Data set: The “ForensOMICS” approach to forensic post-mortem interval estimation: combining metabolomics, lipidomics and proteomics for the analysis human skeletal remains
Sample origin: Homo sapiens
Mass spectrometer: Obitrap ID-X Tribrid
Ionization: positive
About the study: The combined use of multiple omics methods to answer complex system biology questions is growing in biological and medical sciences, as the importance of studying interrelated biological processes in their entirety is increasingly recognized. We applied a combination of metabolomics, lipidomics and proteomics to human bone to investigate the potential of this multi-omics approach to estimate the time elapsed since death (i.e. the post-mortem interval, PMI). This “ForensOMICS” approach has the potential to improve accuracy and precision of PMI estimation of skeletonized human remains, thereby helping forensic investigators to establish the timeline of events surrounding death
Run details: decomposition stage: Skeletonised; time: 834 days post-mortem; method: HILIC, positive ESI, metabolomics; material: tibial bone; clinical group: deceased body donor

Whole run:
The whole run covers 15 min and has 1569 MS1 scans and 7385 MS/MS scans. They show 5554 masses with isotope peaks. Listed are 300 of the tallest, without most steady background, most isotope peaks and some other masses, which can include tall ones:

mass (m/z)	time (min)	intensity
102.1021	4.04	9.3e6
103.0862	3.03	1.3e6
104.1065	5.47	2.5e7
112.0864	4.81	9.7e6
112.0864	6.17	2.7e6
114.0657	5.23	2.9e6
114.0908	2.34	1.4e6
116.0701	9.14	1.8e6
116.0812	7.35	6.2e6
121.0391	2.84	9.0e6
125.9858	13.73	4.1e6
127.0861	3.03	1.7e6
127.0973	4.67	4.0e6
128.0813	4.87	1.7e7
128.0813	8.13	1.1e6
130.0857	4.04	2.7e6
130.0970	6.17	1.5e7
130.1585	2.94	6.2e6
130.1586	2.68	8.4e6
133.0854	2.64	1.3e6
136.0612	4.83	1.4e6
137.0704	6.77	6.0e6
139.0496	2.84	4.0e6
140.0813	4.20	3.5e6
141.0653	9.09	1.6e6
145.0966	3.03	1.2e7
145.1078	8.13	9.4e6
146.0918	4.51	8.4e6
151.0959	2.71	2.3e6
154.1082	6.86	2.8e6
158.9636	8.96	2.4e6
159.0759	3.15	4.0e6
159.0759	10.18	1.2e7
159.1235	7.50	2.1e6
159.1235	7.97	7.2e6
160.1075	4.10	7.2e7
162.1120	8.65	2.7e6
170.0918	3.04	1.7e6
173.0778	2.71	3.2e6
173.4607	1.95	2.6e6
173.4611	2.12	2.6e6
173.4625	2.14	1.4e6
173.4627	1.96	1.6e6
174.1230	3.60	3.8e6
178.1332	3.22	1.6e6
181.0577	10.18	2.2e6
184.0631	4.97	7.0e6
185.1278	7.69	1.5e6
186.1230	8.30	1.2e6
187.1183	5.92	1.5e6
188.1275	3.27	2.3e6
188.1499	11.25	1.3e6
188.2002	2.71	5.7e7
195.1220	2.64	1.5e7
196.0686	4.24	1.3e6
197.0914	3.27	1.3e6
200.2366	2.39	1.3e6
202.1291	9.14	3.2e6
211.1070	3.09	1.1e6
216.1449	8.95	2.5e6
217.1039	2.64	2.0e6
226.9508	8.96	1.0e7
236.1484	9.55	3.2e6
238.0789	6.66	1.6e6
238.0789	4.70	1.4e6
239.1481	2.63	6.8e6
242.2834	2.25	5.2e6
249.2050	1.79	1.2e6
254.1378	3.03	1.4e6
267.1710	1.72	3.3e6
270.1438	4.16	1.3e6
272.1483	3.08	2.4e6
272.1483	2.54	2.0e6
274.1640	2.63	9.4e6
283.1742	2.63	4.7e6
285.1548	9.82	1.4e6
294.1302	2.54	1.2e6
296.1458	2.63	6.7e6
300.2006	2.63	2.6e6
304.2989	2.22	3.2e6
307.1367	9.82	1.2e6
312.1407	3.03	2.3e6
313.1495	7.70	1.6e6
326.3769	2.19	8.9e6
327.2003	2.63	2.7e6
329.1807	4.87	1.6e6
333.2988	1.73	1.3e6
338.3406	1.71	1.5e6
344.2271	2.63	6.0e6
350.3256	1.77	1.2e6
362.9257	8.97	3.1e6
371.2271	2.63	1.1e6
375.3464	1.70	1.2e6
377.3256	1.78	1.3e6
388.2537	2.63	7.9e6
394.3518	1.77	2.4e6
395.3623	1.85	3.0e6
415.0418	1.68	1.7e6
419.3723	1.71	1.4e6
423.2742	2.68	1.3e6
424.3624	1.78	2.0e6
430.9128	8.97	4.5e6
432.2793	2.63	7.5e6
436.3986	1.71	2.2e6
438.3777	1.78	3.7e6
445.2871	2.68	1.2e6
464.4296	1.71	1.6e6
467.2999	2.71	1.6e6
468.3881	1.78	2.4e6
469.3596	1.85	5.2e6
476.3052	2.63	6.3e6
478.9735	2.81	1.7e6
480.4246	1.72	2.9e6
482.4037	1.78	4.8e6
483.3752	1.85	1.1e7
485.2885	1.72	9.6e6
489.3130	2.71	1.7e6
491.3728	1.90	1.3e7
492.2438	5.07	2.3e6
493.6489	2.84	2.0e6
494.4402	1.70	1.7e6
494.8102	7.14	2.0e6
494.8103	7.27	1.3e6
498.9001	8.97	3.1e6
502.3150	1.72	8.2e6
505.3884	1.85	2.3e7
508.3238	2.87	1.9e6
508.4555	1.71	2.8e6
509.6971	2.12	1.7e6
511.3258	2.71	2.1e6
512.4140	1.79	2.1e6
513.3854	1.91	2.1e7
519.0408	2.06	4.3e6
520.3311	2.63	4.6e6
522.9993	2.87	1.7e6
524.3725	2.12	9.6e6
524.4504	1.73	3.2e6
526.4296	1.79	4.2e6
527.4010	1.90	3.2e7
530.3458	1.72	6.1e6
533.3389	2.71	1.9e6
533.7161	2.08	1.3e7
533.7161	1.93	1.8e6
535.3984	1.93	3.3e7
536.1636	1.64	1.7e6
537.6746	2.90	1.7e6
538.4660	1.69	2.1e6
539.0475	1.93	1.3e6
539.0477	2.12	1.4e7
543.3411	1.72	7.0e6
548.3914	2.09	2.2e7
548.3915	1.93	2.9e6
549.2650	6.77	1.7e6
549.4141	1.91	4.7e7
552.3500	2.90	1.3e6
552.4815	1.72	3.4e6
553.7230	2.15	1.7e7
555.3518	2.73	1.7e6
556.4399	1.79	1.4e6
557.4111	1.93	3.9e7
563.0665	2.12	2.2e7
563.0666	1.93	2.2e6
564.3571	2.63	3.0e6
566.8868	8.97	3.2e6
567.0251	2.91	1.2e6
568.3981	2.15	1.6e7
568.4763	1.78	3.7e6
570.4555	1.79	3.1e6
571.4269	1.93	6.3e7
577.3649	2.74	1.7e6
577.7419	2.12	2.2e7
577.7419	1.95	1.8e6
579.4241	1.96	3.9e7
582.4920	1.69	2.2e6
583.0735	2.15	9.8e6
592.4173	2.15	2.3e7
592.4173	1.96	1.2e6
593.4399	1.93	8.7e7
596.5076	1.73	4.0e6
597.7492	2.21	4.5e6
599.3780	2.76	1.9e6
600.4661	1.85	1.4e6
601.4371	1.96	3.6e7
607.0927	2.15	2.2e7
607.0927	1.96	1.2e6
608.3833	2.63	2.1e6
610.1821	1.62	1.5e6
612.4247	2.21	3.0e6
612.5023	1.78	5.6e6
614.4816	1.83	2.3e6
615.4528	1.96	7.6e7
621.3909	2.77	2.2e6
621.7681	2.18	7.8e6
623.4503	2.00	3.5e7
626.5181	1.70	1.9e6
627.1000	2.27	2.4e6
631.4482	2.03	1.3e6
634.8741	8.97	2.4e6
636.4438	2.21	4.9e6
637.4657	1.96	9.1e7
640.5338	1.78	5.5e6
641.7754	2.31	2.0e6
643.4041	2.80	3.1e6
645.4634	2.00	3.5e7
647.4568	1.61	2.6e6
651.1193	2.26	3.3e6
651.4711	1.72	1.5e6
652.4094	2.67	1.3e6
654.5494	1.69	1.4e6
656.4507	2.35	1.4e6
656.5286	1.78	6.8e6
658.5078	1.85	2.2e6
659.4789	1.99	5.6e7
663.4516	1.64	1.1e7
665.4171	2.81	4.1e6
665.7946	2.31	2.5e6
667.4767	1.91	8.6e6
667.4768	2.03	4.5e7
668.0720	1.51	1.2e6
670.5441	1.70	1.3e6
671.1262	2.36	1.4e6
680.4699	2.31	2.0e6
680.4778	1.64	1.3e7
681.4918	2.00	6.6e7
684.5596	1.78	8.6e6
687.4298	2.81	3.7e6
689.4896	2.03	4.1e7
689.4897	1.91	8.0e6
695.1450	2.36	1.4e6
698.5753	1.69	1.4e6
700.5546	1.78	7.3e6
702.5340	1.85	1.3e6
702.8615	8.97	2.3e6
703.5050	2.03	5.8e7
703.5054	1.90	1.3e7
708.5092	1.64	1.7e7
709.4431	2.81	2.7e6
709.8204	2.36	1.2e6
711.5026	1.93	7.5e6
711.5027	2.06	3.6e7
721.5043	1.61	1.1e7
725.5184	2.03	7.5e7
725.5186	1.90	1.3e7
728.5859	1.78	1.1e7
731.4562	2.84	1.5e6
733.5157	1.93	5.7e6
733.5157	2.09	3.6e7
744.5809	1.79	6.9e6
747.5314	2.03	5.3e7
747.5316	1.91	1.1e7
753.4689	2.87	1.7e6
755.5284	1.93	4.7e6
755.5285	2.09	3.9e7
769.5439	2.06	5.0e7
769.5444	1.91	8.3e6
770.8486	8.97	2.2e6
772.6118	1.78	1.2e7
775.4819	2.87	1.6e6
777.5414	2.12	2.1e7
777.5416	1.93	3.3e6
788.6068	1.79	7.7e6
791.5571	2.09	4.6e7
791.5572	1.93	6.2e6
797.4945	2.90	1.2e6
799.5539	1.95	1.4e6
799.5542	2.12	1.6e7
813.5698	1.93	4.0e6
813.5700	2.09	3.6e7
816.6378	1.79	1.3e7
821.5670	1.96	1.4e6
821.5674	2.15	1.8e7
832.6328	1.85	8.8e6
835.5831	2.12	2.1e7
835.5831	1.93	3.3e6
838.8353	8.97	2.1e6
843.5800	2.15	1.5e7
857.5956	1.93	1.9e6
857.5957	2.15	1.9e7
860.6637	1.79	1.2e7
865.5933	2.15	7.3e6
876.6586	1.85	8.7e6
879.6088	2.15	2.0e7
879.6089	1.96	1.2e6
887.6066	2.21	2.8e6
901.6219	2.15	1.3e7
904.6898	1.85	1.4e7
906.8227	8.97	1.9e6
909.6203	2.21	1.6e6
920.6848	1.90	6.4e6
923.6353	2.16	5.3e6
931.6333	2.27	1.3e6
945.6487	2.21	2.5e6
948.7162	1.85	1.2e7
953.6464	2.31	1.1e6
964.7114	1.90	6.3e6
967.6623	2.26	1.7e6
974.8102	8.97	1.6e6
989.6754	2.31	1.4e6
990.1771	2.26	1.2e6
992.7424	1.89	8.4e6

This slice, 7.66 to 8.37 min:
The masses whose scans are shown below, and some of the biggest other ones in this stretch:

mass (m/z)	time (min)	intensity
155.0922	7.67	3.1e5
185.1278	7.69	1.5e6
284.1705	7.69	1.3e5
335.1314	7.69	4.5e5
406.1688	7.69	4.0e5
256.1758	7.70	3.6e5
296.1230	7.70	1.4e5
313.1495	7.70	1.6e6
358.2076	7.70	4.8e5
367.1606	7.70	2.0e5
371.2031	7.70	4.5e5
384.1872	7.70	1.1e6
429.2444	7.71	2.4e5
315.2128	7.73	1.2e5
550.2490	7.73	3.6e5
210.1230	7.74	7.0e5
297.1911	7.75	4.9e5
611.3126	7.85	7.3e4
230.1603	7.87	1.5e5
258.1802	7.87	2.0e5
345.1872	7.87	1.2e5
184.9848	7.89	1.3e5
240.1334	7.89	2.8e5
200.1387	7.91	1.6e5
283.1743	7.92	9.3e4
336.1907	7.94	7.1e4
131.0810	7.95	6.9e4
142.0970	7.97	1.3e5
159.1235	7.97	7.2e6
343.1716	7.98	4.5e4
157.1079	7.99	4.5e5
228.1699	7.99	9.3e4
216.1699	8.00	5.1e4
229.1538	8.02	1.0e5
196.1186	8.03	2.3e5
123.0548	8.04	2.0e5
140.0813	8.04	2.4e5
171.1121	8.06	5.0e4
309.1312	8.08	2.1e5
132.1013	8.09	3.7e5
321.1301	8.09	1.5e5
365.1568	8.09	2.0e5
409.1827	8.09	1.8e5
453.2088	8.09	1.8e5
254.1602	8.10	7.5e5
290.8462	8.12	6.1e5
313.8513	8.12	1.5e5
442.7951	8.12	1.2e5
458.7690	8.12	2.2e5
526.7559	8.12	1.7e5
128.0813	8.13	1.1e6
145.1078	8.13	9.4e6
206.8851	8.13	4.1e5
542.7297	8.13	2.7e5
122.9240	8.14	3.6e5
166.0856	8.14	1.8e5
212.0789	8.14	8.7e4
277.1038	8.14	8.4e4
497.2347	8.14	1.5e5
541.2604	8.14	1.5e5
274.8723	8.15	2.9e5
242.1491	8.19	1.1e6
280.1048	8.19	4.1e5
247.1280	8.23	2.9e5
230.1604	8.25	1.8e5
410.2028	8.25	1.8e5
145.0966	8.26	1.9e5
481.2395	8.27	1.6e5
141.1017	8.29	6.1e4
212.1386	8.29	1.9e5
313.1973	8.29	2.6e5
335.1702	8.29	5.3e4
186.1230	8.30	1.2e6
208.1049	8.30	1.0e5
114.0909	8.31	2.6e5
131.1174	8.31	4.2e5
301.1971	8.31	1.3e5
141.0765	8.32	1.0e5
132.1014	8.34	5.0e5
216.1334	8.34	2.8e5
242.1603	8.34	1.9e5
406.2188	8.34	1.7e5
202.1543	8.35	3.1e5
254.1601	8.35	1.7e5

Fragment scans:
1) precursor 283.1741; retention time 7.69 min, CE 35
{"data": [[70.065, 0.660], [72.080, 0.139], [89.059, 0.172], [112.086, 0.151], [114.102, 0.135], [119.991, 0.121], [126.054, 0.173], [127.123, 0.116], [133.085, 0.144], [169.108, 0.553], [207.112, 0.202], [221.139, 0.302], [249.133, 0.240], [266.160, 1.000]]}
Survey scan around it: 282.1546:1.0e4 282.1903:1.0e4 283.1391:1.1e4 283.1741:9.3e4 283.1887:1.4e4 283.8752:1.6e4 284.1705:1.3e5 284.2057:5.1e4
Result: Unassigned.

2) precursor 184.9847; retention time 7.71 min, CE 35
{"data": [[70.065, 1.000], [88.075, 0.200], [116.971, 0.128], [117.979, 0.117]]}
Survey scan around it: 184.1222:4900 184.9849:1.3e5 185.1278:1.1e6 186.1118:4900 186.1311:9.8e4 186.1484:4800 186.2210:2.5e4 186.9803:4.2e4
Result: Likely inorganic or metal-containing ion. Confidence 0.80. The spectrum may be mixed.

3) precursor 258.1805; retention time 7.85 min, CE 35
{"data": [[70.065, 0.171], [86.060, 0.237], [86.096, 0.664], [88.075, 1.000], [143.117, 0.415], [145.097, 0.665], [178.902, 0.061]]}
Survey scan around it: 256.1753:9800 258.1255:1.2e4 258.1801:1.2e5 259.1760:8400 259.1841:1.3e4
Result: Likely formula C12H23N3O3 ([M+H]+, ion C12H24N3O3+). Confidence 0.93. Class: Carboxylic acids and derivatives.
Peak assignments: m/z 145.097 C6H13N2O2+; m/z 143.117 C7H15N2O+; m/z 88.075 C4H10NO+; m/z 86.096 C5H12N+; m/z 86.060 C4H8NO+; m/z 70.065 C4H8N+
Chance of each structure for C12H23N3O3 [M+H]+: CC(C)CC(N)C(=O)NCC(=O)N1CCOCC1 (in silico): 0.14; 2-amino-3-methyl-N-(2-morpholin-4-yl-2-oxoethyl)pentanamide, CCC(C)C(N)C(=O)NCC(=O)N1CCOCC1: 0.04; something else: 0.82

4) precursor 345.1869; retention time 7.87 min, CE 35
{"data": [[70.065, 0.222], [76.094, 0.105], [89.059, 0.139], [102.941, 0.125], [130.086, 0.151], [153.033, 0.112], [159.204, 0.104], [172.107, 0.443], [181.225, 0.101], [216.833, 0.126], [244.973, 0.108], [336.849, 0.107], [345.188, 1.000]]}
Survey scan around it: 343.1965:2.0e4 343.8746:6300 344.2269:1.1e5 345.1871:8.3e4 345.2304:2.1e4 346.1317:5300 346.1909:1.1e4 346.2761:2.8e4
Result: Not annotated.

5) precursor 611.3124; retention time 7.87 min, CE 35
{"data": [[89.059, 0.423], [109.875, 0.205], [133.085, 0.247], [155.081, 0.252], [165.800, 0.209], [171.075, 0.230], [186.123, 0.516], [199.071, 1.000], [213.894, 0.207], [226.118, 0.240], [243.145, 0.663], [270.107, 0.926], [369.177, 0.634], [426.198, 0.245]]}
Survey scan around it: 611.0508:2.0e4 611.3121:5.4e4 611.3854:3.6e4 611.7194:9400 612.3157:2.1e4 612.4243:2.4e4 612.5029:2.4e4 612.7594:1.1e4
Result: No confident match or formula. The spectrum may be mixed.

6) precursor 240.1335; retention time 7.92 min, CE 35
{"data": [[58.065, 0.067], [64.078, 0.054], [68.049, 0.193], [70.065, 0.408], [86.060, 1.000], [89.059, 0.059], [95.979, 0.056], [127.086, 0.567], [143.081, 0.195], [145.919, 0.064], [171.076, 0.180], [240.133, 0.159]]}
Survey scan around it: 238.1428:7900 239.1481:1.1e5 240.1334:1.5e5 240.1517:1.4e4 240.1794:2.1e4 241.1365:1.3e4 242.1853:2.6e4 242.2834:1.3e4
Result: Likely formula C11H17N3O3 ([M+H]+, ion C11H18N3O3+). Confidence 0.93. Class: Carboxylic acids and derivatives.
Peak assignments: m/z 240.133 C11H18N3O3+ (precursor); m/z 171.076 C7H11N2O3+ (loss of C4H7N); m/z 143.081 C6H11N2O2+ (loss of C5H7NO); m/z 127.086 C6H11N2O+; m/z 86.060 C4H8NO+; m/z 70.065 C4H8N+; m/z 68.049 C4H6N+; m/z 58.065 C3H8N+

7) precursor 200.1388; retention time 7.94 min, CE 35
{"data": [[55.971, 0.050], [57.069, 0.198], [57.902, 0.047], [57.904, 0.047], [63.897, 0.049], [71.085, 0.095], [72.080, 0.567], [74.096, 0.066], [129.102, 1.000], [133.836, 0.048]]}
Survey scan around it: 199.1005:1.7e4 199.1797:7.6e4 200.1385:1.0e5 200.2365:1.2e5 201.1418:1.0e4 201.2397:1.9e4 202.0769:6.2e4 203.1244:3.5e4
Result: Ion formula C9H18N3O2+; adduct and structure open. Confidence 0.98. Class: Carboxylic acids and derivatives.
Peak assignments: m/z 129.102 C6H13N2O+ (loss of C3H5NO); m/z 74.096 C4H12N+; m/z 72.080 C4H10N+; m/z 71.085 C5H11+; m/z 57.069 C4H9+

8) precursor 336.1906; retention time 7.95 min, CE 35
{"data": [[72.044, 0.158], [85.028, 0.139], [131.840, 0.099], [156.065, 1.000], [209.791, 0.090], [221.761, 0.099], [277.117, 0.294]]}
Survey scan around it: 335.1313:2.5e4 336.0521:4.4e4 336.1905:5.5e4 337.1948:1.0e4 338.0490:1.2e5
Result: Neutral losses: C3H9N to 277.117. Formula candidates: C17H26N3O4+, score 0.89. Top candidate: [M+H]+ of C17H25N3O4. Assuming C17H26N3O4+: assigned ions: 277.117 C14H17N2O4+, 156.065 C7H10NO3+, 85.028 C4H5O2+, 72.044 C3H6NO+.

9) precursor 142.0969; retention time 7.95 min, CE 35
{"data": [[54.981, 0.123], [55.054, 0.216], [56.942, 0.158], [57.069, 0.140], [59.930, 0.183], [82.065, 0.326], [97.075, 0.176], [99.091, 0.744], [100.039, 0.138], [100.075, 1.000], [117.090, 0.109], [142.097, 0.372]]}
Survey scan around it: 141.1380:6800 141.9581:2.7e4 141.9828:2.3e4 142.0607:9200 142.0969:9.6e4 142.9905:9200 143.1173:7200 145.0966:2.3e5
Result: Ion formula C6H12N3O+; adduct and structure open. Confidence 0.95.
Peak assignments: m/z 142.097 C6H12N3O+ (precursor); m/z 100.075 C5H10NO+ (loss of CH2N2); m/z 99.091 C5H11N2+ (loss of HNCO); m/z 97.075 C5H9N2+ (loss of CH3NO); m/z 82.065 C5H8N+ (loss of CH4N2O); m/z 57.069 C4H9+ (loss of C2H3N3O); m/z 55.054 C4H7+ (loss of C2H5N3O)

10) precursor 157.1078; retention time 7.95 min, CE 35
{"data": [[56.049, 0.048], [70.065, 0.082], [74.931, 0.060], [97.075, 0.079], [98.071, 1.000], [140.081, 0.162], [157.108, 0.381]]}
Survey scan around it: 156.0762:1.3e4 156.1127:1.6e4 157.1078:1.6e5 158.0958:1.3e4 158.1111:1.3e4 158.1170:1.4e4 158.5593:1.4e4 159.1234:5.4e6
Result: Ion formula C6H13N4O+; adduct and structure open. Confidence 0.99.
Peak assignments: m/z 157.108 C6H13N4O+ (precursor); m/z 140.081 C6H10N3O+ (loss of NH3); m/z 98.071 C4H8N3+ (loss of C2H5NO); m/z 97.075 C5H9N2+ (loss of CH4N2O); m/z 70.065 C4H8N+ (loss of C2H5N3O); m/z 56.049 C3H6N+
Chance of each structure for C6H12N4O [M+H]+: 3-(4,5-dihydro-1H-imidazol-2-ylamino)propanamide, NC(=O)CCNC1=NCCN1: 0.15; NC(=O)CC1CCN=C(N)N1 (in silico): 0.04; NC(=O)CCN1CCN=C1N (in silico): 0.04; something else: 0.77

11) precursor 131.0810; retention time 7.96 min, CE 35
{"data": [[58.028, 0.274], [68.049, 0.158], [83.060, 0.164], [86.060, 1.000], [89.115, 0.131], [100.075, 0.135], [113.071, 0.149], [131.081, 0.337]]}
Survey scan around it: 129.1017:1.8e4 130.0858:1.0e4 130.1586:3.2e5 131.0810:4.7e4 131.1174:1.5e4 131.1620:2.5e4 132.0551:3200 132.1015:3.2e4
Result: Ion formula C5H11N2O2+; adduct and structure open. Confidence 0.99. Class: Carboxylic acids and derivatives.
Peak assignments: m/z 131.081 C5H11N2O2+ (precursor); m/z 113.071 C5H9N2O+ (loss of H2O); m/z 86.060 C4H8NO+ (loss of CH3NO); m/z 83.060 C4H7N2+ (loss of CH4O2); m/z 68.049 C4H6N+ (loss of CH5NO2); m/z 58.028 C2H4NO+ (loss of C3H7NO)

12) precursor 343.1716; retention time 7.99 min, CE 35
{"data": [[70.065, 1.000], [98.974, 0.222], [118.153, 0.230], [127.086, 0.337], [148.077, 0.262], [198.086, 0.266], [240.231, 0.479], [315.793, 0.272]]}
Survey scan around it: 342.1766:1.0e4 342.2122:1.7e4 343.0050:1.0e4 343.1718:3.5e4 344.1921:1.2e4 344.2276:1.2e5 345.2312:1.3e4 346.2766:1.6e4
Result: No annotation.

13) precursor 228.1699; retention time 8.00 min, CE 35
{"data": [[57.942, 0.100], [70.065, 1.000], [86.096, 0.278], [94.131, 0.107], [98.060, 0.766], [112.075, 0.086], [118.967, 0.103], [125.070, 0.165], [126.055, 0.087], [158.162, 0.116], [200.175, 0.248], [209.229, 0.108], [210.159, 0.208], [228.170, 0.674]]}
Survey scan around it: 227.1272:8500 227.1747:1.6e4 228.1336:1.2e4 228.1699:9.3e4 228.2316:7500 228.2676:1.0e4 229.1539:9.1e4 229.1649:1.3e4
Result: Likely formula C11H21N3O2 ([M+H]+, ion C11H22N3O2+). Confidence 0.88. Class: Carboxylic acids and derivatives.
Peak assignments: m/z 228.170 C11H22N3O2+ (precursor); m/z 210.159 C11H20N3O+ (loss of H2O); m/z 200.175 C10H22N3O+ (loss of CO); m/z 126.055 C6H8NO2+; m/z 125.070 C6H9N2O+; m/z 112.075 C6H10NO+; m/z 98.060 C5H8NO+; m/z 86.096 C5H12N+; m/z 70.065 C4H8N+
Chance of each structure for C11H21N3O2 [M+H]+: NCCCCCNC(=O)C1CCCN1C=O (in silico): 0.20; something else: 0.80

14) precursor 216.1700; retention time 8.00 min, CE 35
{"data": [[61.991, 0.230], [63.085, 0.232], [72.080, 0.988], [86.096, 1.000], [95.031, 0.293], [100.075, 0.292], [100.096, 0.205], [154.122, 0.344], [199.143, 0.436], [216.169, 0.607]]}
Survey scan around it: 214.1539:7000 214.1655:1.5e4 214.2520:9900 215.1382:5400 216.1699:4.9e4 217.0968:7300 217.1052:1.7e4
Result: Likely formula C10H21N3O2 ([M+H]+, ion C10H22N3O2+). Confidence 0.84. Class: Carboxylic acids and derivatives.
Peak assignments: m/z 216.169 C10H22N3O2+ (precursor); m/z 199.143 C10H19N2O2+ (loss of NH3); m/z 154.122 C9H16NO+ (loss of CH6N2O); m/z 100.075 C5H10NO+; m/z 86.096 C5H12N+; m/z 72.080 C4H10N+

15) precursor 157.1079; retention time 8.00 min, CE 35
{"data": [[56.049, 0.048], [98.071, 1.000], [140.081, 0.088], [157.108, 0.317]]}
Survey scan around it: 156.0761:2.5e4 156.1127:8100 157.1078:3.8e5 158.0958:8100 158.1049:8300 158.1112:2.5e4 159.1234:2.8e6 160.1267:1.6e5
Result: Ion formula C6H13N4O+; adduct and structure open. Confidence 0.99.
Peak assignments: m/z 157.108 C6H13N4O+ (precursor); m/z 140.081 C6H10N3O+ (loss of NH3); m/z 98.071 C4H8N3+ (loss of C2H5NO); m/z 56.049 C3H6N+
Chance of each structure for C6H12N4O [M+H]+: 3-(4,5-dihydro-1H-imidazol-2-ylamino)propanamide, NC(=O)CCNC1=NCCN1: 0.15; NC(=O)CC1CCN=C(N)N1 (in silico): 0.04; NC(=O)CCN1CCN=C1N (in silico): 0.04; something else: 0.77

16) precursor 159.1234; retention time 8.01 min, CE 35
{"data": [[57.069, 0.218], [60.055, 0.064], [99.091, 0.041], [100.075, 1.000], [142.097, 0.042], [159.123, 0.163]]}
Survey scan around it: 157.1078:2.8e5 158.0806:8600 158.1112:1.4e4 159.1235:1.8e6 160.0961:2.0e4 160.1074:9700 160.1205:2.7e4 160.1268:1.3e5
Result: Likely formula C6H14N4O ([M+H]+, ion C6H15N4O+). Confidence 0.99.
Peak assignments: m/z 159.123 C6H15N4O+ (precursor); m/z 142.097 C6H12N3O+ (loss of NH3); m/z 100.075 C5H10NO+ (loss of CH5N3); m/z 99.091 C5H11N2+ (loss of CH4N2O); m/z 57.069 C4H9+

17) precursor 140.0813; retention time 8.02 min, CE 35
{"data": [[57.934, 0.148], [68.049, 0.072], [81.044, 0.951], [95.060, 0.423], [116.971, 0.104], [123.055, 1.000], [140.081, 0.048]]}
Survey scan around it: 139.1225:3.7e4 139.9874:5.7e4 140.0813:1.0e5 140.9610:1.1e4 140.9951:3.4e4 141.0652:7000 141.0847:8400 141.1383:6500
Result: Ion formula C6H10N3O+; adduct and structure open. Confidence 1.00.
Peak assignments: m/z 140.081 C6H10N3O+ (precursor); m/z 123.055 C6H7N2O+ (loss of NH3); m/z 95.060 C5H7N2+ (loss of CH3NO); m/z 81.044 C4H5N2+ (loss of C2H5NO); m/z 68.049 C4H6N+ (loss of C2H4N2O)

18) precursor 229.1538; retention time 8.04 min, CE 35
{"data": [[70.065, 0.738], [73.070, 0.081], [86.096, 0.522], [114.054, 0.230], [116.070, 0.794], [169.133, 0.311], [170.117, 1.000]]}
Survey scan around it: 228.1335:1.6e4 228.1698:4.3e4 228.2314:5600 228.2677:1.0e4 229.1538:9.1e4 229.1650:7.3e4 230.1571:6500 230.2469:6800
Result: Likely formula C11H20N2O3 ([M+H]+, ion C11H21N2O3+). Confidence 0.89. Class: Carboxylic acids and derivatives.
Peak assignments: m/z 170.117 C9H16NO2+ (loss of C2H5NO); m/z 169.133 C9H17N2O+ (loss of C2H4O2); m/z 116.070 C5H10NO2+; m/z 114.054 C5H8NO2+; m/z 86.096 C5H12N+; m/z 70.065 C4H8N+

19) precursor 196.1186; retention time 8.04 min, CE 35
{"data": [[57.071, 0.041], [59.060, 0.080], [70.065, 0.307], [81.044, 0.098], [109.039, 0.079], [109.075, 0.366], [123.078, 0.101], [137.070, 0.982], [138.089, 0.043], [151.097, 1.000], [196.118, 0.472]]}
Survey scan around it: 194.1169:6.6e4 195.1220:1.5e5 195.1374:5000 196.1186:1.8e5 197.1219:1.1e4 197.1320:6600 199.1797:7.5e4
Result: Likely formula C8H13N5O ([M+H]+, ion C8H14N5O+). Confidence 0.75.
Peak assignments: m/z 196.118 C8H14N5O+ (precursor); m/z 151.097 C7H11N4+ (loss of CH3NO); m/z 137.070 C7H9N2O+ (loss of CH5N3); m/z 123.078 C6H9N3+•; m/z 109.075 C6H9N2+ (loss of C2H5N3O); m/z 109.039 C5H5N2O+ (loss of C3H9N3); m/z 81.044 C4H5N2+; m/z 70.065 C4H8N+; m/z 59.060 C2H7N2+

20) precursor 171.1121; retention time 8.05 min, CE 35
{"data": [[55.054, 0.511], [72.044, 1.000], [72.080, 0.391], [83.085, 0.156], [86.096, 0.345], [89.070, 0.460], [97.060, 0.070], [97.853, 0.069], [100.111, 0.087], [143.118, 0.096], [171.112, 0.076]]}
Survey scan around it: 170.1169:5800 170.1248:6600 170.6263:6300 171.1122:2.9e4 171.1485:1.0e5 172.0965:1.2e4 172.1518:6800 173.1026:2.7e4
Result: Likely formula C8H14N2O2 ([M+H]+, ion C8H15N2O2+). Confidence 0.84. The spectrum may be mixed.
Peak assignments: m/z 171.112 C8H15N2O2+ (precursor); m/z 143.118 C7H15N2O+ (loss of CO); m/z 100.111 C6H14N+ (loss of C2HNO2); m/z 89.070 C3H9N2O+ (loss of C5H6O); m/z 86.096 C5H12N+ (loss of C3H3NO2); m/z 83.085 C6H11+ (loss of C2H4N2O2); m/z 72.080 C4H10N+ (loss of C4H5NO2); m/z 72.044 C3H6NO+ (loss of C5H9NO); m/z 55.054 C4H7+
Chance of each structure for C8H14N2O2 [M+H]+: 2-methyl-5-propan-2-yl-2,5-dihydropyrazine-3,6-diol, CC1N=C(O)C(C(C)C)N=C1O: 0.44; 3-ethyl-3,6-dimethylpiperazine-2,5-dione, CCC1(C)NC(=O)C(C)NC1=O: 0.04; something else: 0.52

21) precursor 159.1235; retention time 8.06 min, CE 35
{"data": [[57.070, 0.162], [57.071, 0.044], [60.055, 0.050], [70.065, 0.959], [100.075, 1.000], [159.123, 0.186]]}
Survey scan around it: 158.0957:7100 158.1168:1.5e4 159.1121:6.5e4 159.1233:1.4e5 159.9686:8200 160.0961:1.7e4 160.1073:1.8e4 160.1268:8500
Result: Likely formula C6H14N4O ([M+H]+, ion C6H15N4O+). Confidence 0.97.
Peak assignments: m/z 159.123 C6H15N4O+ (precursor); m/z 100.075 C5H10NO+ (loss of CH5N3); m/z 70.065 C4H8N+ (loss of C2H7N3O); m/z 57.070 C4H9+
Chance of each structure for C6H14N4O [M+H]+: 2-[(4S)-4-amino-5-oxopentyl]guanidine, N=C(N)NCCCC(N)C=O: 0.13; N-[3-(diaminomethylideneamino)propyl]acetamide, CC(=O)NCCCN=C(N)N: 0.03; something else: 0.84

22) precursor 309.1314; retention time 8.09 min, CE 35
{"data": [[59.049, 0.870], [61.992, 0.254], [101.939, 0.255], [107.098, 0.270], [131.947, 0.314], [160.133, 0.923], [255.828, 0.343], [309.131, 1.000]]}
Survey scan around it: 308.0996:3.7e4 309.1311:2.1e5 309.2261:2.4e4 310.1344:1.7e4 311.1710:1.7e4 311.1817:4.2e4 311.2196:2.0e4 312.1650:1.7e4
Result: Likely formula C12H22N4O3 ([M+K]+, ion C12H22KN4O3+). Confidence 0.90. Class: Carboxylic acids and derivatives. Another ion of the same compound would help confirm this.
Peak assignments: m/z 309.131 C12H22KN4O3+ (precursor); m/z 160.133 C8H18NO2+; m/z 59.049 C3H7O+

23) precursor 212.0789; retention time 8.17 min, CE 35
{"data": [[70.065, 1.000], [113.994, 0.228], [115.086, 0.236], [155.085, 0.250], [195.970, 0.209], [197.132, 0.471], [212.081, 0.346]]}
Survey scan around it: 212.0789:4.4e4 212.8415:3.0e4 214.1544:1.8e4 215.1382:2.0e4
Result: Not annotated.

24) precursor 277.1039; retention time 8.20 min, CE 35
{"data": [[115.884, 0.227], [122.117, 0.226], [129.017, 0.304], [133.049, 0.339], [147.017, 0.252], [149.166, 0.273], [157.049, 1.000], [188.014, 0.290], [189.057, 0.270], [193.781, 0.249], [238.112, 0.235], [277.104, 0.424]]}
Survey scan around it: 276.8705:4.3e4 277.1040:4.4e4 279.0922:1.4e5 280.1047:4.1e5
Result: No confident match or formula.

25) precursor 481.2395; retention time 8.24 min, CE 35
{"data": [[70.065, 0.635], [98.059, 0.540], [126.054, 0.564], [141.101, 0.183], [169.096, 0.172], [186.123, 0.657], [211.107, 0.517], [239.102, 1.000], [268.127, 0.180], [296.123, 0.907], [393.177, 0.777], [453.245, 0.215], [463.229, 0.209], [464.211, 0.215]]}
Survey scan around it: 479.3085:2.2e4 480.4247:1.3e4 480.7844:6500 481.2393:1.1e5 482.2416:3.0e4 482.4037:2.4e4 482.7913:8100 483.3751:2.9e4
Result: Likely formula C21H32N6O7 ([M+H]+, ion C21H33N6O7+). Confidence 0.91.
Peak assignments: m/z 464.211 C21H30N5O7+ (loss of NH3); m/z 453.245 C20H33N6O6+ (loss of CO); m/z 296.123 C13H18N3O5+; m/z 268.127 C12H18N3O4+; m/z 211.107 C10H15N2O3+; m/z 186.123 C8H16N3O2+; m/z 169.096 C8H13N2O2+; m/z 141.101 C7H13N2O+; m/z 126.054 C6H8NO2+; m/z 98.059 C5H8NO+; m/z 70.065 C4H8N+
Chance of each structure for C21H32N6O7 [M+H]+: CC(NC(=O)C1CCCN1C(=O)CNC(=O)C1CC(O)CN1C(=O)C1CCCN1C=O)C(N)=O (in silico): 0.22; something else: 0.78

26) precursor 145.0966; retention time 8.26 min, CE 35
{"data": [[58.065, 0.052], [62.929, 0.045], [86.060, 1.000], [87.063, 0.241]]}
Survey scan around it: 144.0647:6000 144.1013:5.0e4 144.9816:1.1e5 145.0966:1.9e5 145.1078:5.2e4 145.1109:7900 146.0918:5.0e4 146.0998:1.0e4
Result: Ion formula C6H13N2O2+; adduct and structure open. Another ion of the same compound would help confirm this. Confidence 0.90.
Peak assignments: m/z 86.060 C4H8NO+ (loss of C2H5NO); m/z 58.065 C3H8N+ (loss of C3H5NO2)

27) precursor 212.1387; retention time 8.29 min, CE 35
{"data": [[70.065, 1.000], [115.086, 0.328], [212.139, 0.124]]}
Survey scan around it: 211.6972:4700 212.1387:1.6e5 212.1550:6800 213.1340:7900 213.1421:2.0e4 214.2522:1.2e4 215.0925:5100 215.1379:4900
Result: Likely formula C10H17N3O2 ([M+H]+, ion C10H18N3O2+). Confidence 0.98. Class: Carboxylic acids and derivatives.
Peak assignments: m/z 212.139 C10H18N3O2+ (precursor); m/z 115.086 C5H11N2O+ (loss of C5H7NO); m/z 70.065 C4H8N+

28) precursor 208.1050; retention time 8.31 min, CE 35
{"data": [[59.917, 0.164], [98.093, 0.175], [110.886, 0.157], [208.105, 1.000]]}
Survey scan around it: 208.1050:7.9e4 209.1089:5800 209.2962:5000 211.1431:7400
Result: Ion formula C8H15N3NaO2+; adduct and structure open. Another ion of the same compound would help confirm this.

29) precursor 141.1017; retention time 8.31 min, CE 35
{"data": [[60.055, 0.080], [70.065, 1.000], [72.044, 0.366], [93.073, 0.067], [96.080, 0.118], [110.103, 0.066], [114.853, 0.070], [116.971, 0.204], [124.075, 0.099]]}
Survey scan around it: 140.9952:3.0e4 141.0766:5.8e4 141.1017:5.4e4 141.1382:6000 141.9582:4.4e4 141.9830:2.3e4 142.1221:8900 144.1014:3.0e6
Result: Comes out with scan 25, whose fragments include this mass, so it may be a piece formed before the scan. Going by this scan only: Likely formula C7H12N2O ([M+H]+, ion C7H13N2O+). Confidence 0.83. The spectrum may be mixed.
Peak assignments: m/z 124.075 C7H10NO+ (loss of NH3); m/z 96.080 C6H10N+ (loss of CH3NO); m/z 72.044 C3H6NO+ (loss of C4H7N); m/z 70.065 C4H8N+ (loss of C3H5NO)
Chance of each structure for C7H12N2O [M+H]+: N-pyrrolidin-2-ylprop-2-enamide, C=CC(=O)NC1CCCN1: 0.11; something else: 0.89

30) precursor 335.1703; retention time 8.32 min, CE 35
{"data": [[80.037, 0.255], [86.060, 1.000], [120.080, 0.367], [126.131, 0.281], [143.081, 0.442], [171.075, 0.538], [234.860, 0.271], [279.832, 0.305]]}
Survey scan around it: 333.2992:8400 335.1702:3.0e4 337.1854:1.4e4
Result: Best ion formula, uncertain: C16H23N4O4+. Confidence 0.63.
Peak assignments: m/z 171.075 C7H11N2O3+; m/z 143.081 C6H11N2O2+; m/z 120.080 C8H10N+; m/z 86.060 C4H8NO+; m/z 80.037 C4H4N2+•
Chance of each structure for C16H22N4O4 [M+H]+: CC(=O)NC(C)C(=O)NCC(=O)NC(Cc1ccccc1)C(N)=O: 0.12; CC(=O)NC(CCC(N)=O)C(=O)NC(Cc1ccccc1)C(N)=O: 0.04; something else: 0.84

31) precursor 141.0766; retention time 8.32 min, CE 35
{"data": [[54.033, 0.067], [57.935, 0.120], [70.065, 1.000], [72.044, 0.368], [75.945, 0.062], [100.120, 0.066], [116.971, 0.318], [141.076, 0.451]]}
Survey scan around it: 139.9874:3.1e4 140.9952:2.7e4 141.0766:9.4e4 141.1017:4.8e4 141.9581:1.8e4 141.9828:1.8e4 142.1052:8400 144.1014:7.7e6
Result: Best ion formula, uncertain: C5H9N4O+. Confidence 0.61.
Peak assignments: m/z 141.076 C5H9N4O+ (precursor); m/z 72.044 C3H6NO+ (loss of C2H3N3); m/z 70.065 C4H8N+ (loss of CHN3O); m/z 54.033 C3H4N+ (loss of C2H5N3O)

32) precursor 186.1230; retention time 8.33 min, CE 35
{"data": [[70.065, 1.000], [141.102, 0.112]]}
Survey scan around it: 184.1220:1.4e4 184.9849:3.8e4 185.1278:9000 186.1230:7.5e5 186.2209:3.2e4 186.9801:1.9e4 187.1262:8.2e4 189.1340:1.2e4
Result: Likely formula C8H15N3O2 ([M+H]+, ion C8H16N3O2+). Confidence 0.99. Class: Carboxylic acids and derivatives.
Peak assignments: m/z 141.102 C7H13N2O+ (loss of CH3NO); m/z 70.065 C4H8N+
Chance of each structure for C8H15N3O2 [M+H]+: N-[(2S)-1-amino-1-oxopropan-2-yl]pyrrolidine-2-carboxamide, CC(NC(=O)C1CCCN1)C(N)=O: 0.32; something else: 0.68

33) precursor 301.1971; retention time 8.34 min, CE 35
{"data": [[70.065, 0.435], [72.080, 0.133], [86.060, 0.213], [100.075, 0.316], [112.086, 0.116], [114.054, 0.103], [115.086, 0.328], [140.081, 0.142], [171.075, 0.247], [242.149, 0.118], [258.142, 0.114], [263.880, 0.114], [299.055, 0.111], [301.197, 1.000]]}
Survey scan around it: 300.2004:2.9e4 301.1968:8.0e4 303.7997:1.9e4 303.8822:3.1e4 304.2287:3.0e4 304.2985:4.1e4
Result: Likely formula C12H24N6O3 ([M+H]+, ion C12H25N6O3+). This scan alone may not settle the call. Confidence 0.84.
Peak assignments: m/z 301.197 C12H25N6O3+ (precursor); m/z 258.142 C9H18N6O3+•; m/z 242.149 C11H20N3O3+ (loss of CH5N3); m/z 171.075 C7H11N2O3+; m/z 140.081 C6H10N3O+; m/z 115.086 C5H11N2O+; m/z 114.054 C5H8NO2+; m/z 112.086 C5H10N3+; m/z 100.075 C5H10NO+; m/z 86.060 C4H8NO+; m/z 72.080 C4H10N+; m/z 70.065 C4H8N+

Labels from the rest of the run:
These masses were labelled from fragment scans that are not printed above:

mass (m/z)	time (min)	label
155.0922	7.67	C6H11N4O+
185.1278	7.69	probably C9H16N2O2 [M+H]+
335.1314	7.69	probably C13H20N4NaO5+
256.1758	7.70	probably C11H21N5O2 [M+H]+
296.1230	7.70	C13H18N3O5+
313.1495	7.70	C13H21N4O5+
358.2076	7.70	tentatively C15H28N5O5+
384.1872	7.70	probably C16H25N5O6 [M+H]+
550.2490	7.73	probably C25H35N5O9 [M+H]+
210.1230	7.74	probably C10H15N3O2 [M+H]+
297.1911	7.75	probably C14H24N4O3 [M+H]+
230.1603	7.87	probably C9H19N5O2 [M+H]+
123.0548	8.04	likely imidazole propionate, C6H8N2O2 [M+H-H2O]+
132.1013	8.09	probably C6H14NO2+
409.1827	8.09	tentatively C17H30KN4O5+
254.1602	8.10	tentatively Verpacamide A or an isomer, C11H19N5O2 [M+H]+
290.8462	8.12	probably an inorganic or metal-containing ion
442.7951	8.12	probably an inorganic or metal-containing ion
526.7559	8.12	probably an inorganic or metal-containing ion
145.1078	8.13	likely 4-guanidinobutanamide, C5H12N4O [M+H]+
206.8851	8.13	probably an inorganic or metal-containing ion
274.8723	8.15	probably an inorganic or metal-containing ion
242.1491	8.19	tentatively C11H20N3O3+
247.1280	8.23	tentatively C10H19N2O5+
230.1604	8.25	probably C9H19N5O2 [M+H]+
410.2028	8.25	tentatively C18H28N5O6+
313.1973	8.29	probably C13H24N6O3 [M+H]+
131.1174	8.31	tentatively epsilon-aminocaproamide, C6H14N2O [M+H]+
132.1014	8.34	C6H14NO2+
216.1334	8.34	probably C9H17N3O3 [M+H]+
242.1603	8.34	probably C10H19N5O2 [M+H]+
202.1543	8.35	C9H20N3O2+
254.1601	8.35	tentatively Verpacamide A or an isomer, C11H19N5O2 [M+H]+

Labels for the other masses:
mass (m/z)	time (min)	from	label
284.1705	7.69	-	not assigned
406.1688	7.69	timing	probably [M+Na]+ of the molecule that gives 384.1872 (C16H25N5O6)
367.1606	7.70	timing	probably [M+H-NH3]+ of the molecule that gives 384.1872 (C16H25N5O6)
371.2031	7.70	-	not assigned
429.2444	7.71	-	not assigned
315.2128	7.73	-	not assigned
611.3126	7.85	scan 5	not assigned
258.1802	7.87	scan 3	probably C12H23N3O3 [M+H]+
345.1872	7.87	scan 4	not assigned
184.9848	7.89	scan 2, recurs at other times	probably an inorganic or metal-containing ion (perhaps background, or a peak's tail)
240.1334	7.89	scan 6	probably C11H17N3O3 [M+H]+
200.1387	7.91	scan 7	C9H18N3O2+
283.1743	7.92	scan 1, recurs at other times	not assigned (perhaps background, or a peak's tail)
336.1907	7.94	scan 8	not assigned
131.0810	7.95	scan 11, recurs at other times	C5H11N2O2+ (perhaps background, or a peak's tail)
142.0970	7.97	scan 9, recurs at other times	C6H12N3O+ (perhaps background, or a peak's tail)
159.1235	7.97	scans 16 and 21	probably C6H14N4O [M+H]+
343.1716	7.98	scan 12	not assigned
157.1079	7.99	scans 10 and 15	C6H13N4O+
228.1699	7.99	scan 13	probably C11H21N3O2 [M+H]+
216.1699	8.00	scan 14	probably C10H21N3O2 [M+H]+
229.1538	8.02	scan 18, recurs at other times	probably C11H20N2O3 [M+H]+ (perhaps background, or a peak's tail)
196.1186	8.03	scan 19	probably C8H13N5O [M+H]+
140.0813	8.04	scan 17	C6H10N3O+
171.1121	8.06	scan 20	probably C8H14N2O2 [M+H]+ (the spectrum may be mixed)
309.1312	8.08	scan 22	probably C12H22N4O3 [M+K]+
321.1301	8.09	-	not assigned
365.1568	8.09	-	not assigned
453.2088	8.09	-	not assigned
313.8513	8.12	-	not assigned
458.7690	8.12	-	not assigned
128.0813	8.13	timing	probably [M+H-NH3]+ of the molecule that gives 145.1078 (likely 4-guanidinobutanamide)
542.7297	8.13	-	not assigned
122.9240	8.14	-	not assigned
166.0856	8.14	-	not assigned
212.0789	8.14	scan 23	not assigned
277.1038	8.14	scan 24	not assigned
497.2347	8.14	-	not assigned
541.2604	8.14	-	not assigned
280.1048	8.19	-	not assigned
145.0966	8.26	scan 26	probably C6H13N2O2+
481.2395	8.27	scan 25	probably C21H32N6O7 [M+H]+
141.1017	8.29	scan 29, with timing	C7H13N2O+, probably an in-source fragment of the molecule that gives 186.1230 (C8H15N3O2)
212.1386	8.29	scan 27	probably C10H17N3O2 [M+H]+
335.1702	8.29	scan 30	tentatively C16H23N4O4+
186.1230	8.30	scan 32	probably C8H15N3O2 [M+H]+
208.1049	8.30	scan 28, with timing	probably [M+Na]+ of the molecule that gives 186.1230 (C8H15N3O2)
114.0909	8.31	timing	probably [M+H-NH3]+ of the molecule that gives 131.1174 (tentatively epsilon-aminocaproamide)
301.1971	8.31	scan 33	probably C12H24N6O3 [M+H]+
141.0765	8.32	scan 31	tentatively C5H9N4O+
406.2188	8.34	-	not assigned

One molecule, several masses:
- At 7.70 min, 3 masses probably come from one molecule, C16H25N5O6: 384.1872 [M+H]+, 406.1688 [M+Na]+ and 367.1606 [M+H-NH3]+.
- At 8.13 min, 2 masses probably come from one molecule, likely 4-guanidinobutanamide (C5H12N4O): 145.1078 [M+H]+ and 128.0813 [M+H-NH3]+.
- At 8.30 min, 3 masses probably come from one molecule, C8H15N3O2: 186.1230 [M+H]+, 208.1049 [M+Na]+ and 141.1017 fragment.
- At 8.31 min, 2 masses probably come from one molecule, tentatively epsilon-aminocaproamide (C6H14N2O): 131.1174 [M+H]+ and 114.0909 [M+H-NH3]+.